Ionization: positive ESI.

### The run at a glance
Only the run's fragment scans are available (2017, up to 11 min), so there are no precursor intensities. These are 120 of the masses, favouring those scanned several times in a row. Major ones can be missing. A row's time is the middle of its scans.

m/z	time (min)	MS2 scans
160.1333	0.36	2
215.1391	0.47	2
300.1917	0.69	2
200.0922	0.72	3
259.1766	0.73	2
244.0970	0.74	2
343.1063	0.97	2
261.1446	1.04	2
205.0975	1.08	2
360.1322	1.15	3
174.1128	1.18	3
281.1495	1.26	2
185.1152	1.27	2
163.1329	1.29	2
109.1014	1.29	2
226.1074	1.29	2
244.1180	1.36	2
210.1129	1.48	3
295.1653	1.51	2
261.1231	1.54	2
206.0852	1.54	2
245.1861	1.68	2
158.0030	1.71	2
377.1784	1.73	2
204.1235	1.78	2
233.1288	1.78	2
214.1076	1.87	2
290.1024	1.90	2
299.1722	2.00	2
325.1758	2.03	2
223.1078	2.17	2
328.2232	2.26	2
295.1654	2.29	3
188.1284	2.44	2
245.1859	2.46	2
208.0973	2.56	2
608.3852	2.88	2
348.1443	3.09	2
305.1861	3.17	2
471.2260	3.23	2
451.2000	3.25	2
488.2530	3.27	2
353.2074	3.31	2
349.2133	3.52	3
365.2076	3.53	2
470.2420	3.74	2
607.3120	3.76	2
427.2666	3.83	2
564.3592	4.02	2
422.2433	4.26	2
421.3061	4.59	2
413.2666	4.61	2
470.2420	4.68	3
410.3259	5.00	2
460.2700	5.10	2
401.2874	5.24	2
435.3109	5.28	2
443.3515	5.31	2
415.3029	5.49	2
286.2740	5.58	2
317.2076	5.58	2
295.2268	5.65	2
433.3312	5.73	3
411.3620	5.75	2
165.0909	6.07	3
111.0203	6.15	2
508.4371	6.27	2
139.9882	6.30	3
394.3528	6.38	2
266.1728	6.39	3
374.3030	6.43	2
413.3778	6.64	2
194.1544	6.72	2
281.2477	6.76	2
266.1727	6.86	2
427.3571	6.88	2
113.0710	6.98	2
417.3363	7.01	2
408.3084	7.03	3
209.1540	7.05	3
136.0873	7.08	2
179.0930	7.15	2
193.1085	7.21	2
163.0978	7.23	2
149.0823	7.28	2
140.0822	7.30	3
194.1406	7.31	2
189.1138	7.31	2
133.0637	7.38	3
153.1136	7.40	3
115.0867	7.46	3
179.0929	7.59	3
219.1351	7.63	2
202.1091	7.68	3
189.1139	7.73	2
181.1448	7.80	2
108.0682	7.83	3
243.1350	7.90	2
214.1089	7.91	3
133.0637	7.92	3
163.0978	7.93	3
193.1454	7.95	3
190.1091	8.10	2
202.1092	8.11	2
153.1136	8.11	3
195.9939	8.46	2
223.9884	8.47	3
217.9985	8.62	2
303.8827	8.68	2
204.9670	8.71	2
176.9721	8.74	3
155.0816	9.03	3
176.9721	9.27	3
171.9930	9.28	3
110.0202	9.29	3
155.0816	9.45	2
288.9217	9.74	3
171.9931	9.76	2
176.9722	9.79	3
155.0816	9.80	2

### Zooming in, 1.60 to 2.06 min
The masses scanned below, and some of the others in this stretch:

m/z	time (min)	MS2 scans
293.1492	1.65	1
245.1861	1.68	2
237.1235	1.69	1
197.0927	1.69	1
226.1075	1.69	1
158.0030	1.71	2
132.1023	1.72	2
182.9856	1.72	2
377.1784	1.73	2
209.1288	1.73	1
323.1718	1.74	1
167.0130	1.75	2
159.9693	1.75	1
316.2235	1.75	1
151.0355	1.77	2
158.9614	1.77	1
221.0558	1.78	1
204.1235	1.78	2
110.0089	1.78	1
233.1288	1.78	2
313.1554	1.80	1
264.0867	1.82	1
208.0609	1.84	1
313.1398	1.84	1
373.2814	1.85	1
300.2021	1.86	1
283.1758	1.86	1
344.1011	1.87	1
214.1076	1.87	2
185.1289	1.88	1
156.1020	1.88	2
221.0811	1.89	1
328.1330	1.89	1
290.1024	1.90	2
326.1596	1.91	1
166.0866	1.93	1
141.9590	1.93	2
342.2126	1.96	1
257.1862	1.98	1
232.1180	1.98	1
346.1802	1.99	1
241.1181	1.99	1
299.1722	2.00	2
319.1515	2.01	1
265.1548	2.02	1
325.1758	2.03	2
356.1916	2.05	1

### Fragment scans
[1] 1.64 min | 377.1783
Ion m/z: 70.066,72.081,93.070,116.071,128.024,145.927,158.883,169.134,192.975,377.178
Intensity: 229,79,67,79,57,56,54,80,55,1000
Low-mass fragments fit 169.134 C9H17N2O+, 116.071 C5H10NO2+, 93.070 C7H9+, 72.081 C4H10N+, 70.066 C4H8N+.

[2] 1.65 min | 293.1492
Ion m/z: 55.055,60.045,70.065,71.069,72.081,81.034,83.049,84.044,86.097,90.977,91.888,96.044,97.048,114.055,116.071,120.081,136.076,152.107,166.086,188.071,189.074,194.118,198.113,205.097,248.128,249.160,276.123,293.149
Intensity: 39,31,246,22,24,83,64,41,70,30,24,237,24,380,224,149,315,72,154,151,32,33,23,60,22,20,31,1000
C15H21N2O4+; most likely C15H20N2O4 as [M+H]+. No structure assigned. This scan alone may not settle the call.

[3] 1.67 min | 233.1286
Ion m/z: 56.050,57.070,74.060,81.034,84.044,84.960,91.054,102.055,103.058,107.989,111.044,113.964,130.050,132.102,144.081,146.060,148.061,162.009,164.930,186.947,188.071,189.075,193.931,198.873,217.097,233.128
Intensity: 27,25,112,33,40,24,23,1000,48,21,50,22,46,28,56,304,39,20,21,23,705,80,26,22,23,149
Neutral losses: C2H7N to 188.071. Assigned product ions: 188.071 C11H10NO2+, 102.055 C4H8NO2+. [M+H]+ of C13H16N2O2; best candidate, uncertain: 2-(dimethylamino)-3-(1H-indol-3-yl)propanoic acid, CN(C)C(Cc1c[nH]c2ccccc12)C(=O)O. Likely class: Indoles and derivatives.
Ranked candidates for C13H16N2O2 [M+H]+: 2-(dimethylamino)-3-(1H-indol-3-yl)propanoic acid, CN(C)C(Cc1c[nH]c2ccccc12)C(=O)O (0.70); other (0.30)

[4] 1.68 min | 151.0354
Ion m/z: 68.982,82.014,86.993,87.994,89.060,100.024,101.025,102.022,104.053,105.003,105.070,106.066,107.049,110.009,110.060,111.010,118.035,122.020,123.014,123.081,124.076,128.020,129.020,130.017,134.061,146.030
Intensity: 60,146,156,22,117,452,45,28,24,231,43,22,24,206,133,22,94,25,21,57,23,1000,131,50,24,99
Likely magnesium adduct ion: MgC5H7N2O2+.

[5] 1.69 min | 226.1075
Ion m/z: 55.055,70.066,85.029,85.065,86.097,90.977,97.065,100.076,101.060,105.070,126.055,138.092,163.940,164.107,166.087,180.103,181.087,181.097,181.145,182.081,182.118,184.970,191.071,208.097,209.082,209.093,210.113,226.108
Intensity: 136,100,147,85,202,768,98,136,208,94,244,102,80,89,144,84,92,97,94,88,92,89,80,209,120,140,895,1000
Neutral losses: NH3 to 209.082, H2O to 208.097, C2H4O2 to 166.087, C5H7NO3 to 97.065. C11H16NO4+; most likely C11H15NO4 as [M+H]+. No structure assigned.

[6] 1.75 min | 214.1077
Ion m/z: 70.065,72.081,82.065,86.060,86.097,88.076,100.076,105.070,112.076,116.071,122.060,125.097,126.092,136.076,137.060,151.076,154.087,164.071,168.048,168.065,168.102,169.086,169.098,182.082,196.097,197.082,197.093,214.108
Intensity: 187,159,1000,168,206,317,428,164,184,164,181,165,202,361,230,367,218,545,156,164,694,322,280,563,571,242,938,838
Neutral losses: H2O to 196.097, CH4O to 182.082, CH2O2 to 168.102, C5H8O4 to 82.065. C10H16NO4+; most likely C10H15NO4 as [M+H]+. No structure assigned.

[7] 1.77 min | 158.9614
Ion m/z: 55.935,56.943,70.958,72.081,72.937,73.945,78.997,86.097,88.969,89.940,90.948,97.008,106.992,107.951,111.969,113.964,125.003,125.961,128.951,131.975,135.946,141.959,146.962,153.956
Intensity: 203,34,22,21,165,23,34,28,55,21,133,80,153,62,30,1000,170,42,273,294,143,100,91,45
Likely salt cluster ion.

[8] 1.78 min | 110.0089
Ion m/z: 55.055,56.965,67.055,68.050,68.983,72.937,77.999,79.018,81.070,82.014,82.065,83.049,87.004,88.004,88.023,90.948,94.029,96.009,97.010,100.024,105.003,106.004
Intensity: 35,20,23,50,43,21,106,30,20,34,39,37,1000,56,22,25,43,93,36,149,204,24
Likely magnesium adduct ion: MgC3H4NO2+.

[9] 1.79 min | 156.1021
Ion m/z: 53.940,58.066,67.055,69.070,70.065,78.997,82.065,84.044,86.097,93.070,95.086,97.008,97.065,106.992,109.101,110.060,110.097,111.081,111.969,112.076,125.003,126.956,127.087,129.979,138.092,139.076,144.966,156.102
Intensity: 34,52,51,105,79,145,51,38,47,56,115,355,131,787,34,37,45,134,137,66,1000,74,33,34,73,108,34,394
Neutral losses: NH3 to 139.076, CH3NO to 111.081. Composition C8H14NO2+; not identified further. Some main peaks are unassigned, so the spectrum may be mixed.

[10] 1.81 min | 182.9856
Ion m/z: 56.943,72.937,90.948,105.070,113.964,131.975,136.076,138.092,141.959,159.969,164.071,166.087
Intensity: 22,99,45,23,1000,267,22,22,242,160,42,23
Likely inorganic or metal-containing ion.

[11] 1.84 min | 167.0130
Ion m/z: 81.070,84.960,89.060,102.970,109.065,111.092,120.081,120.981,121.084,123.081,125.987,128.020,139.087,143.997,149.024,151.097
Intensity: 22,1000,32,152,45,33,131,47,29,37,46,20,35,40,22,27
Likely calcium adduct ion: CaC5H7N2O2+.

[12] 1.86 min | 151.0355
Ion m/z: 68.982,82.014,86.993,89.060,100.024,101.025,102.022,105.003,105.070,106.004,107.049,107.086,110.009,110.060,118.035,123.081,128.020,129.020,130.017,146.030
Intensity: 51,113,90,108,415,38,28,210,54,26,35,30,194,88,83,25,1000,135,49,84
Likely magnesium adduct ion: MgC5H7N2O2+.

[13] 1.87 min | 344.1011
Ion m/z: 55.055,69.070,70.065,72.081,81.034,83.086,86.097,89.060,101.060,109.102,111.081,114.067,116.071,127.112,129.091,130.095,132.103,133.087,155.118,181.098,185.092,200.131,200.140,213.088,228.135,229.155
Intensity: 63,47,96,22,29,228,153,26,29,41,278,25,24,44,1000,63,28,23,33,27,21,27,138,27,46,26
Low-mass fragments fit 129.091 C7H13O2+, 111.081 C7H11O+, 86.097 C5H12N+, 83.086 C6H11+, 70.065 C4H8N+. Candidate ion formulas, none certain: C14H19ClN3O5+ 0.13.

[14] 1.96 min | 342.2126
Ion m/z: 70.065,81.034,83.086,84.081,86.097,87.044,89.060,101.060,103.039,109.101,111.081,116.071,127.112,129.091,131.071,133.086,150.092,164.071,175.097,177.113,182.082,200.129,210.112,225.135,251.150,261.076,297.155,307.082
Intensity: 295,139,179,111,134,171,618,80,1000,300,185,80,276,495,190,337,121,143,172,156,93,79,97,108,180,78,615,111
Neutral losses: C2H7N to 297.155, C3H9NO2 to 251.150. Fragments: 103.039 C4H7O3+, 89.060 C4H9O2+. Best ion formula, uncertain: C14H32NO8+.

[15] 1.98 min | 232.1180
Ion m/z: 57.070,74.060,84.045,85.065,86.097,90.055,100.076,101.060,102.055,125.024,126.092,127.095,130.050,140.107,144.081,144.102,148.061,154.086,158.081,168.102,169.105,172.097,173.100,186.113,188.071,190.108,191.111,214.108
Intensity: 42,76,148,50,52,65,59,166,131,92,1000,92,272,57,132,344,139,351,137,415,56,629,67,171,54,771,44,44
Assigned ions: 190.108 C8H16NO4+, 172.097 C8H14NO3+, 126.092 C7H12NO+. C10H18NO5+; most likely C10H17NO5 as [M+H]+. No structure assigned. Likely class: Carboxylic acids and derivatives.

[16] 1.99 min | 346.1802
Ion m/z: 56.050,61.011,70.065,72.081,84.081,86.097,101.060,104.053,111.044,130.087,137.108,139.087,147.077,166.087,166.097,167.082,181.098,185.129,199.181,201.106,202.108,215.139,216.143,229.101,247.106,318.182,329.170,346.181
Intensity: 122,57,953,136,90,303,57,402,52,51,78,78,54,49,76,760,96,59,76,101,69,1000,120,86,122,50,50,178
C15H28N3O4S+; most likely C15H27N3O4S as [M+H]+. No structure assigned.
Ranked candidates for C15H27N3O4S [M+H]+: Met-Pro-Val, CSCCC(N)C(=O)N1CCCC1C(=O)NC(C(=O)O)C(C)C (0.44); other (0.56)

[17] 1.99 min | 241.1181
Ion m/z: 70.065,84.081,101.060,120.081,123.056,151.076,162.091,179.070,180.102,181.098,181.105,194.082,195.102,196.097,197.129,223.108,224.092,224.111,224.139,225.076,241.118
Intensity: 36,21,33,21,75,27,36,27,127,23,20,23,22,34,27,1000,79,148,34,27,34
Composition C11H17N2O4+; not identified further.

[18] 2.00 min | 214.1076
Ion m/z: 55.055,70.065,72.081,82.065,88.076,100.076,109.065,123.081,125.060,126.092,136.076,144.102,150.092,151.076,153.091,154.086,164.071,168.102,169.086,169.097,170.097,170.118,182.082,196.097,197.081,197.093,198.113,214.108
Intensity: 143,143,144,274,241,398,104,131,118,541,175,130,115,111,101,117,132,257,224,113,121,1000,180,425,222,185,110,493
Composition C10H16NO4+; not identified further.

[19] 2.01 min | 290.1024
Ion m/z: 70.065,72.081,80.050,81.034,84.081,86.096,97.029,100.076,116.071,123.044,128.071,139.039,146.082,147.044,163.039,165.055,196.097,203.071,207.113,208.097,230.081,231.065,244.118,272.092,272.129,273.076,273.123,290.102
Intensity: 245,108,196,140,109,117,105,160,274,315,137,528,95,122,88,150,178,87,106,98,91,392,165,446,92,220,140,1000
Assigned ions: 272.092 C15H14NO4+, 231.065 C13H11O4+, 139.039 C7H7O3+, 123.044 C7H7O2+, 116.071 C5H10NO2+, 70.065 C4H8N+. C15H16NO5+; most likely C15H15NO5 as [M+H]+. No structure assigned.
Ranked candidates for C15H15NO5 [M+H]+: NC1Cc2c(O)cc(O)cc2OC1c1ccc(O)c(O)c1 (0.33); Oc1cc(O)c2c(c1)NC(c1ccc(O)c(O)c1)C(O)C2 (0.11); Nc1cc(O)c2c(c1)OC(c1ccc(O)c(O)c1)C(O)C2 (0.05); other (0.51)

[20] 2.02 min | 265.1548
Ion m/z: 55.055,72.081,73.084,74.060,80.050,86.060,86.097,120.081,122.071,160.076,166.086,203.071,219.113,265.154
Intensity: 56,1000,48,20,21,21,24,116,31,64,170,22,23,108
Characteristic ions: 120.081 phenylalanine immonium, 72.081 valine immonium. [M+H]+, C14H20N2O3, CC(C)C(N)C(=O)NC(Cc1ccccc1)C(=O)O, Valylphenylalanine [level 2]

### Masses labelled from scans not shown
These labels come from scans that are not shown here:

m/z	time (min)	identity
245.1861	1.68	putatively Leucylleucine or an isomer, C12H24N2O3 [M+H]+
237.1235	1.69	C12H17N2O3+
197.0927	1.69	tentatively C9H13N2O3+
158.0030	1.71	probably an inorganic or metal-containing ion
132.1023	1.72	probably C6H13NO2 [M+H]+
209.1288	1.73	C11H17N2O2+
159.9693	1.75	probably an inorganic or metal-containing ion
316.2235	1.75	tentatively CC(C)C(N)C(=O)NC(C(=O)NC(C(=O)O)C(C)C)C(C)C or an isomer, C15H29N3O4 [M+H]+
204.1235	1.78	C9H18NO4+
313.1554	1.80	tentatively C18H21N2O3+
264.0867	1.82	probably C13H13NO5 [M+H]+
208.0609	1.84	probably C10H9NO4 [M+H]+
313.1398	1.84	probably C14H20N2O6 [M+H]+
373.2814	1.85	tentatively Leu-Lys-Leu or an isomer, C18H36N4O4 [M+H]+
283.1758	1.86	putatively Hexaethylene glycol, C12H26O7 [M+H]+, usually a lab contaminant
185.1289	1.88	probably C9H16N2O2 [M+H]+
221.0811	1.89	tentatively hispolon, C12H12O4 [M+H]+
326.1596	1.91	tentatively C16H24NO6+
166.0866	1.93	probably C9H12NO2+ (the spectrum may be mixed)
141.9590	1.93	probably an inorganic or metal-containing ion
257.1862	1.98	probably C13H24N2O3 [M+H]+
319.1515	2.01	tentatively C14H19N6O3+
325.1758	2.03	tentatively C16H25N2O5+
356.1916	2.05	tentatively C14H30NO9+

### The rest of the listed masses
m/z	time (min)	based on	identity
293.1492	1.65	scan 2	probably C15H20N2O4 [M+H]+
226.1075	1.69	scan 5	probably C11H15NO4 [M+H]+
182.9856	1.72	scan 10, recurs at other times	probably an inorganic or metal-containing ion (perhaps background, or a peak's tail)
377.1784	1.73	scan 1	unlabelled
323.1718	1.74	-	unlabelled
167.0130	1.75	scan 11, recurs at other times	probably a calcium adduct ion (perhaps background, or a peak's tail)
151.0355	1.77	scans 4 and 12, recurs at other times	probably a magnesium adduct ion (perhaps background, or a peak's tail)
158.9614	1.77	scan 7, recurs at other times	probably a salt cluster ion (perhaps background, or a peak's tail)
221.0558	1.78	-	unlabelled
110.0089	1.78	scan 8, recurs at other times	probably a magnesium adduct ion (perhaps background, or a peak's tail)
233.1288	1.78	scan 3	tentatively 2-(dimethylamino)-3-(1H-indol-3-yl)propanoic acid, C13H16N2O2 [M+H]+
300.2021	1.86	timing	probably [M+NH4]+ of the molecule that gives 283.1758 (putatively Hexaethylene glycol), usually a lab contaminant
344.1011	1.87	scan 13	unlabelled
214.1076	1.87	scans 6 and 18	probably C10H15NO4 [M+H]+
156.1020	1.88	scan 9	probably C8H14NO2+ (the spectrum may be mixed)
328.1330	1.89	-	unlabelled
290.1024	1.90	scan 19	probably C15H15NO5 [M+H]+
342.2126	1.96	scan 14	tentatively C14H32NO8+
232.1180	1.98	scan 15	probably C10H17NO5 [M+H]+
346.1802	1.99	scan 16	probably C15H27N3O4S [M+H]+
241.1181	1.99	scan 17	C11H17N2O4+
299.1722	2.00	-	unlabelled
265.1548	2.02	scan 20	putatively Valylphenylalanine, C14H20N2O3 [M+H]+

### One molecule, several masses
- At 1.86 min, 2 masses probably come from one molecule, putatively Hexaethylene glycol (C12H26O7), usually a lab contaminant: 283.1758 [M+H]+ and 300.2021 [M+NH4]+.